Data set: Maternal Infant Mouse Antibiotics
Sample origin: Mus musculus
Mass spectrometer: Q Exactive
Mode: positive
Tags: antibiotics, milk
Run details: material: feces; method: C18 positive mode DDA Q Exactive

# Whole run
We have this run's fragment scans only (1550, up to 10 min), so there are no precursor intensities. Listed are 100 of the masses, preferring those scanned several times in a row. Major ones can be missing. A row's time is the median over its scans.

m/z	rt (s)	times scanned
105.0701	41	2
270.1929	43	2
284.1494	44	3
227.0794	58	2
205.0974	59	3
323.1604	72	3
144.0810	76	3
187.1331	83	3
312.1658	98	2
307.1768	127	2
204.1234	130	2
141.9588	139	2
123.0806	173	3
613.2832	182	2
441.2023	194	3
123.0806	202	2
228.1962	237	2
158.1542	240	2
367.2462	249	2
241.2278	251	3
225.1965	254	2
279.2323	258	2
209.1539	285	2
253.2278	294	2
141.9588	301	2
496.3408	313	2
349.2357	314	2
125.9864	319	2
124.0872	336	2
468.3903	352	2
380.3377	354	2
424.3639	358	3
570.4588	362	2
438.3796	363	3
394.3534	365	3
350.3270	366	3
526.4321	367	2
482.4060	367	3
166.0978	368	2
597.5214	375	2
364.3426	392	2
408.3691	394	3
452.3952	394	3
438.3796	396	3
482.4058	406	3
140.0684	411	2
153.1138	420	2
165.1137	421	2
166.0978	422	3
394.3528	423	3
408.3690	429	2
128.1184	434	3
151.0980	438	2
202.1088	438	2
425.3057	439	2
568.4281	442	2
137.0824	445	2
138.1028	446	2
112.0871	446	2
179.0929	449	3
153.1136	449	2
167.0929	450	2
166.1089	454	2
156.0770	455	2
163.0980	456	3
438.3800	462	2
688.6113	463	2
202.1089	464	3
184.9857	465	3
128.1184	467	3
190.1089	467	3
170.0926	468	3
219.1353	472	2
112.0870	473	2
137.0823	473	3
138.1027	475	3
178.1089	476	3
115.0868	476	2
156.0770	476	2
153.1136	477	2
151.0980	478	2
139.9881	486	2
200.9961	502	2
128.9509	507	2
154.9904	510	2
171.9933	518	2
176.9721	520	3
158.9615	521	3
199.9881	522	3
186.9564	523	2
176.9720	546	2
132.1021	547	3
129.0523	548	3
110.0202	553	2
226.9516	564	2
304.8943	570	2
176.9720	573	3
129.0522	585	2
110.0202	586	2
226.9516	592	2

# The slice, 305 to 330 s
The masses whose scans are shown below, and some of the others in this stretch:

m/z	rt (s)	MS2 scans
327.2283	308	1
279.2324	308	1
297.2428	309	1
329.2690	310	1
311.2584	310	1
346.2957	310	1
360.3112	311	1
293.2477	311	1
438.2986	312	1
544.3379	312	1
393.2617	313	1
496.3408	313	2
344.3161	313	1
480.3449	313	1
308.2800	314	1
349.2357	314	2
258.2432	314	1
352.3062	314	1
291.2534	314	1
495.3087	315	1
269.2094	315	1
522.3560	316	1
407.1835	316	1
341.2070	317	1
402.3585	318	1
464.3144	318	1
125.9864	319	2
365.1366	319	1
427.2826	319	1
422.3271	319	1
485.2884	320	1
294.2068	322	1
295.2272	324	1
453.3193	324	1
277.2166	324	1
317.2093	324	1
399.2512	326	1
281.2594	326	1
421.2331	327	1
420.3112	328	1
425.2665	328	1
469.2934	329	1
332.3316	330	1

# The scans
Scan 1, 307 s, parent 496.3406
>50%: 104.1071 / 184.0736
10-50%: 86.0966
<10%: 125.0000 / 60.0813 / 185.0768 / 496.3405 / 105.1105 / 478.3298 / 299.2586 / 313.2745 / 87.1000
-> LPC 16:0, C24H50NO7P, [M+H]+; lysophosphatidylcholine by its class-specific fragments. The spectrum gives chain length, not branching or attachment site.
Assigned peaks: 60.0813 = C3H10N+; 86.0966 = C5H12N+; 104.1071 = C5H14NO+; 125.0000 = C2H6O4P+; 184.0736 = C5H15NO4P+; 496.3405 = C24H51NO7P+ precursor

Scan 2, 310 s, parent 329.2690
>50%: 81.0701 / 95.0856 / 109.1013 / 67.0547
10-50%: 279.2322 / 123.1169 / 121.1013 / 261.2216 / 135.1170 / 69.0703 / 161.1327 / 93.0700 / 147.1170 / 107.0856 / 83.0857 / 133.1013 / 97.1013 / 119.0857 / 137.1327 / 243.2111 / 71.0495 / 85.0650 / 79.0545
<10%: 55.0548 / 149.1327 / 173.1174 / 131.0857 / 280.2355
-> Ion C19H37O4+, likely [M+H]+ of C19H36O4; structure open. Estimated probability 0.86.
Assigned peaks: 55.0548 = C4H7+; 67.0547 = C5H7+; 69.0703 = C5H9+; 71.0495 = C4H7O+; 79.0545 = C6H7+; 81.0701 = C6H9+; 83.0857 = C6H11+; 85.0650 = C5H9O+; 93.0700 = C7H9+; 95.0856 = C7H11+; 97.1013 = C7H13+; 107.0856 = C8H11+; 109.1013 = C8H13+; 119.0857 = C9H11+; 121.1013 = C9H13+; 123.1169 = C9H15+; 131.0857 = C10H11+; 133.1013 = C10H13+; 135.1170 = C10H15+; 137.1327 = C10H17+; 147.1170 = C11H15+; 149.1327 = C11H17+; 161.1327 = C12H17+; 173.1174 = C9H17O3+; 243.2111 = C18H27+; 261.2216 = C18H29O+; 279.2322 = C18H31O2+

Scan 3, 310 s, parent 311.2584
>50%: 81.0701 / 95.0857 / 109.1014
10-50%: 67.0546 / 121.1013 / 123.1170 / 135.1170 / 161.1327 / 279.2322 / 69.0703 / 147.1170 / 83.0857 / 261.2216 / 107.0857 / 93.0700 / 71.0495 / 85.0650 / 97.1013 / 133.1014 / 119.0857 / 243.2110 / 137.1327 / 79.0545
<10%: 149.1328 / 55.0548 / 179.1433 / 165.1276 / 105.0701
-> Appears at about the same time as scan 2, and together they fit one molecule, C19H36O4, as [M+H]+ there and [M+H-H2O]+ here. That would make the ion C19H35O3+.
Assigned peaks: 55.0548 = C4H7+; 67.0546 = C5H7+; 69.0703 = C5H9+; 71.0495 = C4H7O+; 79.0545 = C6H7+; 81.0701 = C6H9+; 83.0857 = C6H11+; 85.0650 = C5H9O+; 93.0700 = C7H9+; 95.0857 = C7H11+; 97.1013 = C7H13+; 105.0701 = C8H9+; 107.0857 = C8H11+; 109.1014 = C8H13+; 119.0857 = C9H11+; 121.1013 = C9H13+; 123.1170 = C9H15+; 133.1014 = C10H13+; 135.1170 = C10H15+; 137.1327 = C10H17+; 147.1170 = C11H15+; 149.1328 = C11H17+; 161.1327 = C12H17+; 165.1276 = C11H17O+; 179.1433 = C12H19O+; 243.2110 = C18H27+; 261.2216 = C18H29O+; 279.2322 = C18H31O2+

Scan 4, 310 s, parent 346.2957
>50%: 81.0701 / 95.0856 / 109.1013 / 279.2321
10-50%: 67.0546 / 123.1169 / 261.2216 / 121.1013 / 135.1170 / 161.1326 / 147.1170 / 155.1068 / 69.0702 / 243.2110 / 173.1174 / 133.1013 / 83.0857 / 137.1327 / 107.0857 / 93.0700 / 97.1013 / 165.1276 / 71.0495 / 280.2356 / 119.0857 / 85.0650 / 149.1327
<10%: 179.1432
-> Elutes with scan 2, and together they fit one molecule, C19H36O4, as [M+H]+ there and [M+NH4]+ here. So this ion is probably C19H40NO4+.
Assigned peaks: 67.0546 = C5H7+; 69.0702 = C5H9+; 71.0495 = C4H7O+; 81.0701 = C6H9+; 83.0857 = C6H11+; 85.0650 = C5H9O+; 93.0700 = C7H9+; 95.0856 = C7H11+; 97.1013 = C7H13+; 107.0857 = C8H11+; 109.1013 = C8H13+; 119.0857 = C9H11+; 121.1013 = C9H13+; 123.1169 = C9H15+; 133.1013 = C10H13+; 135.1170 = C10H15+; 137.1327 = C10H17+; 147.1170 = C11H15+; 149.1327 = C11H17+; 155.1068 = C9H15O2+; 161.1326 = C12H17+; 165.1276 = C11H17O+; 173.1174 = C9H17O3+; 179.1432 = C12H19O+; 243.2110 = C18H27+; 261.2216 = C18H29O+; 279.2321 = C18H31O2+

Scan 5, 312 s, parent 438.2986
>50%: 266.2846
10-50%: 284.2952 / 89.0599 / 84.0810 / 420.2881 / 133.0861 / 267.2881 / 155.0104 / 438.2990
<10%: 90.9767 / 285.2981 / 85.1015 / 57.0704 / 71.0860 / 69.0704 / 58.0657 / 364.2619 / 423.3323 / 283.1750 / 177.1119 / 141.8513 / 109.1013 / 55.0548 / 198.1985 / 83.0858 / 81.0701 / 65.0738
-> C21H44NO6P, [M+H]+: LPE O-16:1 or an isomer (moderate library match). Belongs to ether lysophosphatidylethanolamine.
Assigned peaks: 81.0701 = C6H9+; 83.0858 = C6H11+; 84.0810 = C5H10N+; 85.1015 = C6H13+; 109.1013 = C8H13+; 155.0104 = C3H8O5P+; 266.2846 = C18H36N+; 284.2952 = C18H38NO+; 364.2619 = C18H39NO4P+; 438.2990 = C21H45NO6P+ precursor

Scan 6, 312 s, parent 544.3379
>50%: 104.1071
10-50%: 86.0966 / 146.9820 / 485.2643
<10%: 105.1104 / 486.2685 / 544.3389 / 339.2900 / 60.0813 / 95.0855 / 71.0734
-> LPC 18:1, C26H52NO7P, [M+Na]+ (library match). (lysophosphatidylcholine).
Assigned peaks: 86.0966 = C5H12N+; 95.0855 = C7H11+; 104.1071 = C5H14NO+; 146.9820 = C2H5NaO4P+; 339.2900 = C21H39O3+; 485.2643 = C23H43NaO7P+; 544.3389 = C26H52NNaO7P+ precursor

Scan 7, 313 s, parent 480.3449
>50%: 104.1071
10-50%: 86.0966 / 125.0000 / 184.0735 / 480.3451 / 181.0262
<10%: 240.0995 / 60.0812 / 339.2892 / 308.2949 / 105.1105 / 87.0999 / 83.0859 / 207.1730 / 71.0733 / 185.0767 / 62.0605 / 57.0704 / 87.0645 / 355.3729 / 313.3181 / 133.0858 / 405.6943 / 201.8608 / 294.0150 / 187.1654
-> Ion C24H51NO6P+, likely [M+H]+ of C24H50NO6P; structure open. Estimated probability 0.95. Class: Glycerophospholipids.
Assigned peaks: 60.0812 = C3H10N+; 86.0966 = C5H12N+; 104.1071 = C5H14NO+; 125.0000 = C2H6O4P+; 181.0262 = C5H10O5P+; 184.0735 = C5H15NO4P+; 240.0995 = C8H19NO5P+; 308.2949 = C20H38NO+; 339.2892 = C21H39O3+; 480.3451 = C24H51NO6P+ precursor

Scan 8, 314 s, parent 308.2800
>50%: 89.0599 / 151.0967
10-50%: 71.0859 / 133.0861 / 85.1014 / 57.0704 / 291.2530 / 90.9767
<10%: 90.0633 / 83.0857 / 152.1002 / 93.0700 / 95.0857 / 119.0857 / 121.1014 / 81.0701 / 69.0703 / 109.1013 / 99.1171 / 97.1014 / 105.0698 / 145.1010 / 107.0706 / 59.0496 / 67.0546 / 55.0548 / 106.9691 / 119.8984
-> Ion C16H38NO4+, likely [M+NH4]+ of C16H34O4; structure open. Estimated probability 0.97. Class: Organooxygen compounds.
Assigned peaks: 57.0704 = C4H9+; 71.0859 = C5H11+; 83.0857 = C6H11+; 85.1014 = C6H13+; 93.0700 = C7H9+; 95.0857 = C7H11+; 119.0857 = C9H11+; 121.1014 = C9H13+; 151.0967 = C6H15O4+; 291.2530 = C16H35O4+
Candidates for C16H34O4 [M+NH4]+, with the chance of each: 2-[2-(2-decoxyethoxy)ethoxy]ethanol, CCCCCCCCCCOCCOCCOCCO 0.49; 2-[2-[2-(8-methylnonoxy)ethoxy]ethoxy]ethanol, CC(C)CCCCCCCOCCOCCOCCO 0.14; 2-[2-[2-(3-methylnonoxy)ethoxy]ethoxy]ethanol, CCCCCCC(C)CCOCCOCCOCCO 0.06; 2-[2-[2-(7-methylnonoxy)ethoxy]ethoxy]ethanol, CCC(C)CCCCCCOCCOCCOCCO 0.04; other 0.27

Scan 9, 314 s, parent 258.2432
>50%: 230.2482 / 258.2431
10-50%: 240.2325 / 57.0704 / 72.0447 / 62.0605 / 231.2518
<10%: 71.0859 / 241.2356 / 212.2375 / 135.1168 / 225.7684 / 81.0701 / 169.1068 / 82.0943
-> Ion C15H32NO2+, likely [M+H]+ of C15H31NO2; structure open. Estimated probability 0.93. Class: Carboxylic acids and derivatives.
Assigned peaks: 57.0704 = C4H9+; 62.0605 = C2H8NO+; 71.0859 = C5H11+; 72.0447 = C3H6NO+; 135.1168 = C10H15+; 212.2375 = C14H30N+; 230.2482 = C14H32NO+; 240.2325 = C15H30NO+; 258.2431 = C15H32NO2+ precursor
Candidates for C15H31NO2 [M+H]+, with the chance of each: CCCCCCCCCCCCN(C=O)CCO (in silico) 0.20; other 0.80

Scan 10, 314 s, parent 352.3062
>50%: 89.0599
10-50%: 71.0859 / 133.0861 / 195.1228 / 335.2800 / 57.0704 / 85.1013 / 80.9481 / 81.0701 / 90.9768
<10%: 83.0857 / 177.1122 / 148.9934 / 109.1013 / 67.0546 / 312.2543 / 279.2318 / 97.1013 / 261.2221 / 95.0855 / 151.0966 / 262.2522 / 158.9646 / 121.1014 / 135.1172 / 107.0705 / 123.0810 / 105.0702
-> Ion C18H42NO5+, likely [M+NH4]+ of C18H38O5; structure open. Estimated probability 0.96. Class: Organooxygen compounds.
Assigned peaks: 57.0704 = C4H9+; 67.0546 = C5H7+; 71.0859 = C5H11+; 81.0701 = C6H9+; 83.0857 = C6H11+; 85.1013 = C6H13+; 95.0855 = C7H11+; 97.1013 = C7H13+; 105.0702 = C8H9+; 107.0705 = C4H11O3+; 109.1013 = C8H13+; 121.1014 = C9H13+; 123.0810 = C8H11O+; 135.1172 = C10H15+; 151.0966 = C6H15O4+; 195.1228 = C8H19O5+; 335.2800 = C18H39O5+
Candidates for C18H38O5 [M+NH4]+, with the chance of each: 2-[2-[2-(2-decoxyethoxy)ethoxy]ethoxy]ethanol, CCCCCCCCCCOCCOCCOCCOCCO 0.44; 2-[2-[2-[2-(8-methylnonoxy)ethoxy]ethoxy]ethoxy]ethanol, CC(C)CCCCCCCOCCOCCOCCOCCO 0.04; other 0.52

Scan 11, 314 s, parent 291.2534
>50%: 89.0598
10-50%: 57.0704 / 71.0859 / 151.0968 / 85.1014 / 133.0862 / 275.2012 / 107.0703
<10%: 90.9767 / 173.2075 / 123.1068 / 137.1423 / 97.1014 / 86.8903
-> Comes out with scan 8, and the two masses fit one molecule, C16H34O4, as [M+NH4]+ there and [M+H]+ here. [M+H]+ of C16H34O4; a weak lead is 2-[2-(2-decoxyethoxy)ethoxy]ethanol, CCCCCCCCCCOCCOCCOCCO or something close to it. Estimated probability 0.53. Class: Organooxygen compounds.
Assigned peaks: 57.0704 = C4H9+; 71.0859 = C5H11+; 85.1014 = C6H13+; 97.1014 = C7H13+; 107.0703 = C4H11O3+; 151.0968 = C6H15O4+

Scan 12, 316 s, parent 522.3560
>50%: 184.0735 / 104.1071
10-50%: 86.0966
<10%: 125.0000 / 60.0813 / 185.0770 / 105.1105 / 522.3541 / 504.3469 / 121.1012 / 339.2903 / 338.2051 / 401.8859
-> Comes out with scan 6, and together they fit one molecule, C26H52NO7P, as [M+Na]+ there and [M+H]+ here. [M+H]+ of LPC 18:1, C26H52NO7P (rule-based lipid annotation). Double-bond position and branching are not determined.
Assigned peaks: 60.0813 = C3H10N+; 86.0966 = C5H12N+; 104.1071 = C5H14NO+; 125.0000 = C2H6O4P+; 184.0735 = C5H15NO4P+; 522.3541 = C26H53NO7P+ precursor

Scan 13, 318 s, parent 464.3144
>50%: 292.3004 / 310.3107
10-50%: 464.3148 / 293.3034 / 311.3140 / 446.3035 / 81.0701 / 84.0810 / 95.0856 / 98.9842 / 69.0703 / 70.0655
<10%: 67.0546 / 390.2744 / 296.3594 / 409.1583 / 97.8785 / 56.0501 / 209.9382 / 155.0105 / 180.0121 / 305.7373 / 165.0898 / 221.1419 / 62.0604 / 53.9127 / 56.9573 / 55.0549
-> [M+H]+ of C23H46NO6P. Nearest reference: LPE O-18:2; the fit is partial. Double-bond position and branching are not determined. Compound class: ether lysophosphatidylethanolamine.
Assigned peaks: 155.0105 = C3H8O5P+; 292.3004 = C20H38N+; 310.3107 = C20H40NO+; 446.3035 = C23H45NO5P+; 464.3148 = C23H47NO6P+ precursor

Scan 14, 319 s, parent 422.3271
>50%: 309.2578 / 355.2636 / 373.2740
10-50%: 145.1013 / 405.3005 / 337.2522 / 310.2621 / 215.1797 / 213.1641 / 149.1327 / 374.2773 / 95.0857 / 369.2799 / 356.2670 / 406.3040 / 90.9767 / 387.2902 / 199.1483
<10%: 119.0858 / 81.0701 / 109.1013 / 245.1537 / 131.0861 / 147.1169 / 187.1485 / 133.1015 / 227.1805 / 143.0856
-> Ion formula C25H44NO4+; adduct and structure open. Estimated probability 1.00. Class: Steroids and steroid derivatives.
Assigned peaks: 81.0701 = C6H9+; 95.0857 = C7H11+; 109.1013 = C8H13+; 119.0858 = C9H11+; 131.0861 = C10H11+; 133.1015 = C10H13+; 143.0856 = C11H11+; 145.1013 = C11H13+; 147.1169 = C11H15+; 149.1327 = C11H17+; 187.1485 = C14H19+; 199.1483 = C15H19+; 213.1641 = C16H21+; 215.1797 = C16H23+; 227.1805 = C17H23+; 309.2578 = C23H33+; 337.2522 = C24H33O+; 355.2636 = C24H35O2+; 369.2799 = C25H37O2+; 373.2740 = C24H37O3+; 387.2902 = C25H39O3+; 405.3005 = C25H41O4+

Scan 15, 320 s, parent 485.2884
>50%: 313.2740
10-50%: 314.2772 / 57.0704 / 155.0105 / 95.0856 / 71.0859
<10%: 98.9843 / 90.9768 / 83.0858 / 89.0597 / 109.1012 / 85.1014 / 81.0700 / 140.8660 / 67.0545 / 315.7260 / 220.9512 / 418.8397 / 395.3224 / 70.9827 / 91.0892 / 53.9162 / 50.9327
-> Tentatively the lipid LPG 16:0 (C22H45O9P, [M+H]+). Estimated probability 0.65.
Assigned peaks: 57.0704 = C4H9+; 71.0859 = C5H11+; 83.0858 = C6H11+; 85.1014 = C6H13+; 89.0597 = C4H9O2+; 95.0856 = C7H11+; 98.9843 = H4O4P+; 109.1012 = C8H13+; 155.0105 = C3H8O5P+; 313.2740 = C19H37O3+

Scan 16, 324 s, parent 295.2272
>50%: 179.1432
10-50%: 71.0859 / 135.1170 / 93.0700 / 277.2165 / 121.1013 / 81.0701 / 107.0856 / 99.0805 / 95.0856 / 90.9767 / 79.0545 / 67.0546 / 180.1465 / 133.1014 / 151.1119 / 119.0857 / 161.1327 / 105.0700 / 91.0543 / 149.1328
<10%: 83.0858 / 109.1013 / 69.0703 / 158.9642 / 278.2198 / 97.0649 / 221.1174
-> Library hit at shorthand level: FA 18:3;O | C18H30O3 | [M+H]+. The places of the oxygens and of any double bond are not determined. Belongs to fatty acid.
Assigned peaks: 67.0546 = C5H7+; 69.0703 = C5H9+; 71.0859 = C5H11+; 79.0545 = C6H7+; 81.0701 = C6H9+; 83.0858 = C6H11+; 91.0543 = C7H7+; 93.0700 = C7H9+; 95.0856 = C7H11+; 97.0649 = C6H9O+; 99.0805 = C6H11O+; 105.0700 = C8H9+; 107.0856 = C8H11+; 109.1013 = C8H13+; 119.0857 = C9H11+; 121.1013 = C9H13+; 133.1014 = C10H13+; 135.1170 = C10H15+; 149.1328 = C11H17+; 151.1119 = C10H15O+; 161.1327 = C12H17+; 179.1432 = C12H19O+; 277.2165 = C18H29O2+

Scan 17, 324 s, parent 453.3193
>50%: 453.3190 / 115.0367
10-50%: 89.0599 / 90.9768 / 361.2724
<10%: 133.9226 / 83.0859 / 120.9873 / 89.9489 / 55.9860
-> Ion C24H46NaO6+, likely [M+Na]+ of C24H46O6; structure open. Estimated probability 0.91.
Assigned peaks: 83.0859 = C6H11+; 115.0367 = C3H8NaO3+; 361.2724 = C21H38NaO3+; 453.3190 = C24H46NaO6+ precursor

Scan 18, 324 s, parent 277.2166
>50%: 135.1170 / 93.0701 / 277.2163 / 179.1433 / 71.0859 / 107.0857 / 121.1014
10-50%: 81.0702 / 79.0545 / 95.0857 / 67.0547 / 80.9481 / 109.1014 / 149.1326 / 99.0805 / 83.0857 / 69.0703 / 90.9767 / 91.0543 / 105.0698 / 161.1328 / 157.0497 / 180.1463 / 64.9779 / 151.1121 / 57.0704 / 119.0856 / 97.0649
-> Elutes with scan 16, and together they fit one molecule, C18H30O3, as [M+H]+ there and [M+H-H2O]+ here. So this ion is probably C18H29O2+.
Assigned peaks: 57.0704 = C4H9+; 67.0547 = C5H7+; 69.0703 = C5H9+; 71.0859 = C5H11+; 79.0545 = C6H7+; 81.0702 = C6H9+; 83.0857 = C6H11+; 91.0543 = C7H7+; 93.0701 = C7H9+; 95.0857 = C7H11+; 97.0649 = C6H9O+; 99.0805 = C6H11O+; 105.0698 = C8H9+; 107.0857 = C8H11+; 109.1014 = C8H13+; 119.0856 = C9H11+; 121.1014 = C9H13+; 135.1170 = C10H15+; 149.1326 = C11H17+; 151.1121 = C10H15O+; 161.1328 = C12H17+; 179.1433 = C12H19O+; 277.2163 = C18H29O2+ precursor

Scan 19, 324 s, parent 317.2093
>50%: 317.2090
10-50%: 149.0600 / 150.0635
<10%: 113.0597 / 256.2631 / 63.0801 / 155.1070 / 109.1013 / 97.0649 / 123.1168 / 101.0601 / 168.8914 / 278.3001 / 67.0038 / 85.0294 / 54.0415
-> Comes out with scan 16, and together they fit one molecule, C18H30O3, as [M+H]+ there and [M+Na]+ here. So this ion is probably C18H30NaO3+.
Assigned peaks: 85.0294 = C4H5O2+; 97.0649 = C6H9O+; 101.0601 = C5H9O2+; 109.1013 = C8H13+; 113.0597 = C6H9O2+; 123.1168 = C9H15+; 149.0600 = C9H9O2+; 155.1070 = C9H15O2+; 317.2090 = C18H30NaO3+ precursor

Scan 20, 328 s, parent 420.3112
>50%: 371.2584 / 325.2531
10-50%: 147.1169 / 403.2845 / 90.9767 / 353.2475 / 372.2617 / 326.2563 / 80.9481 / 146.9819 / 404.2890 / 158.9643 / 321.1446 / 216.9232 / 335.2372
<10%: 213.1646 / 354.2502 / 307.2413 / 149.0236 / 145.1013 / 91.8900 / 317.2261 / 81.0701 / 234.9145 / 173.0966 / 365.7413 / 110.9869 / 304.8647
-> Ion C25H42NO4+, likely [M+NH4]+ of C25H38O4; structure open. Estimated probability 0.93. Class: Steroids and steroid derivatives.
Assigned peaks: 81.0701 = C6H9+; 145.1013 = C11H13+; 147.1169 = C11H15+; 149.0236 = C8H5O3+; 173.0966 = C12H13O+; 213.1646 = C16H21+; 317.2261 = C24H29+; 325.2531 = C23H33O+; 335.2372 = C24H31O+; 353.2475 = C24H33O2+; 371.2584 = C24H35O3+; 403.2845 = C25H39O4+
Candidates for C25H38O4 [M+NH4]+, with the chance of each: COC(=O)CCC(C)C1CCC2C3CCC4CC(=O)CCC4(C)C3CC(=O)C12C 0.32; COC(=O)CCC(C)C1CCC2C3CCC4CC5CCC4(C)C3(O5)C(=O)CC12C 0.05; COC(=O)CCC(C)C1CCC2C3C(=O)CC4CCCCC4(C)C3CC(=O)C12C 0.04; COC(=O)CCC(C)C1CCC2C3C(=O)CC4CCCCC4(C)C3C(=O)CC12C 0.03; 5beta-Cholanic acid 3,7-dione methyl ester, COC(=O)CCC(C)C1CCC2C3C(=O)CC4CC(=O)CCC4(C)C3CCC12C 0.03; other 0.53

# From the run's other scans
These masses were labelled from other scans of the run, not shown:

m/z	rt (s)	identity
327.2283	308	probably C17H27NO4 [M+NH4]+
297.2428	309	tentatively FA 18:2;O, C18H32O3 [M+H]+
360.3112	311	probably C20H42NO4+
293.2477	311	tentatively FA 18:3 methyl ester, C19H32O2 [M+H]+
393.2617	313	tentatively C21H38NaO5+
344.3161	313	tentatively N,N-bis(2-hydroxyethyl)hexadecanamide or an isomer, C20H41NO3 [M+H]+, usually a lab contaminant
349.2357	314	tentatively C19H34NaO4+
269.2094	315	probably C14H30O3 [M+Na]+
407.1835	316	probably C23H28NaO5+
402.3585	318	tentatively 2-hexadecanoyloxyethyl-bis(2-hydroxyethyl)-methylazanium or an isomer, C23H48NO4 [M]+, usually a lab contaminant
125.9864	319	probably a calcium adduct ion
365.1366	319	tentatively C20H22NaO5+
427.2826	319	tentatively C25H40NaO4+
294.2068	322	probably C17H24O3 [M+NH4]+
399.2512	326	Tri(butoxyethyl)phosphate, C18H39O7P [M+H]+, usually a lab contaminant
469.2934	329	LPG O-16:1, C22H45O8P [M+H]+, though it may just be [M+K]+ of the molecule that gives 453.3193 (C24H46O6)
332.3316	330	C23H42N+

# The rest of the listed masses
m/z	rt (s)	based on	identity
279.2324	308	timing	probably [M+H-H2O]+ of the molecule that gives 297.2428 (tentatively FA 18:2;O)
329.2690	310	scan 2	probably C19H36O4 [M+H]+
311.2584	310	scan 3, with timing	probably [M+H-H2O]+ of the molecule that gives 329.2690 (C19H36O4)
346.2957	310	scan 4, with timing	probably [M+NH4]+ of the molecule that gives 329.2690 (C19H36O4)
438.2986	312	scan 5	tentatively LPE O-16:1 or an isomer, C21H44NO6P [M+H]+
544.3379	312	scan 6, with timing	probably [M+Na]+ of the molecule that gives 522.3560 (LPC 18:1)
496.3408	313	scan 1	LPC 16:0, C24H50NO7P [M+H]+
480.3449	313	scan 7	probably C24H50NO6P [M+H]+
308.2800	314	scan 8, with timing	probably [M+NH4]+ of the molecule that gives 291.2534 (tentatively 2-[2-(2-decoxyethoxy)ethoxy]ethanol or an isomer), usually a lab contaminant
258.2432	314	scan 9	probably C15H31NO2 [M+H]+
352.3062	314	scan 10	probably C18H38O5 [M+NH4]+
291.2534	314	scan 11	tentatively 2-[2-(2-decoxyethoxy)ethoxy]ethanol or an isomer, C16H34O4 [M+H]+, usually a lab contaminant
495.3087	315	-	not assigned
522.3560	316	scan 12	LPC 18:1, C26H52NO7P [M+H]+
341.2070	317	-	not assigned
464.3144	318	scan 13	tentatively LPE O-18:2 or an isomer, C23H46NO6P [M+H]+
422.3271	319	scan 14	C25H44NO4+
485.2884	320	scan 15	tentatively LPG 16:0, C22H45O9P [M+H]+
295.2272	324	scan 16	putatively FA 18:3;O, C18H30O3 [M+H]+
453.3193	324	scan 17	probably C24H46O6 [M+Na]+
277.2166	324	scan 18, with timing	probably [M+H-H2O]+ of the molecule that gives 295.2272 (putatively FA 18:3;O)
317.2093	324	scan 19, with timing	probably [M+Na]+ of the molecule that gives 295.2272 (putatively FA 18:3;O)
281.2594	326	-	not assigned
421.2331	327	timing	probably [M+Na]+ of the molecule that gives 399.2512 (Tri(butoxyethyl)phosphate), usually a lab contaminant
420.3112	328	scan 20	probably C25H38O4 [M+NH4]+
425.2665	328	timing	probably [M+Na]+ of the molecule that gives 420.3112 (C25H38O4)

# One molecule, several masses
- At 309 s, 2 masses probably come from one molecule, tentatively FA 18:2;O (C18H32O3): 297.2428 [M+H]+ and 279.2324 [M+H-H2O]+.
- At 310 s, 3 masses probably come from one molecule, C19H36O4: 329.2690 [M+H]+, 346.2957 [M+NH4]+ and 311.2584 [M+H-H2O]+.
- At 314 s, 2 masses probably come from one molecule, tentatively 2-[2-(2-decoxyethoxy)ethoxy]ethanol or an isomer (C16H34O4), usually a lab contaminant: 291.2534 [M+H]+ and 308.2800 [M+NH4]+.
- At 316 s, 2 masses probably come from one molecule, LPC 18:1 (C26H52NO7P): 522.3560 [M+H]+ and 544.3379 [M+Na]+.
- At 324 s, 3 masses probably come from one molecule, putatively FA 18:3;O (C18H30O3): 295.2272 [M+H]+, 317.2093 [M+Na]+ and 277.2166 [M+H-H2O]+.
- At 326 s, 2 masses probably come from one molecule, Tri(butoxyethyl)phosphate (C18H39O7P), usually a lab contaminant: 399.2512 [M+H]+ and 421.2331 [M+Na]+.
- At 328 s, 2 masses probably come from one molecule, C25H38O4: 420.3112 [M+NH4]+ and 425.2665 [M+Na]+.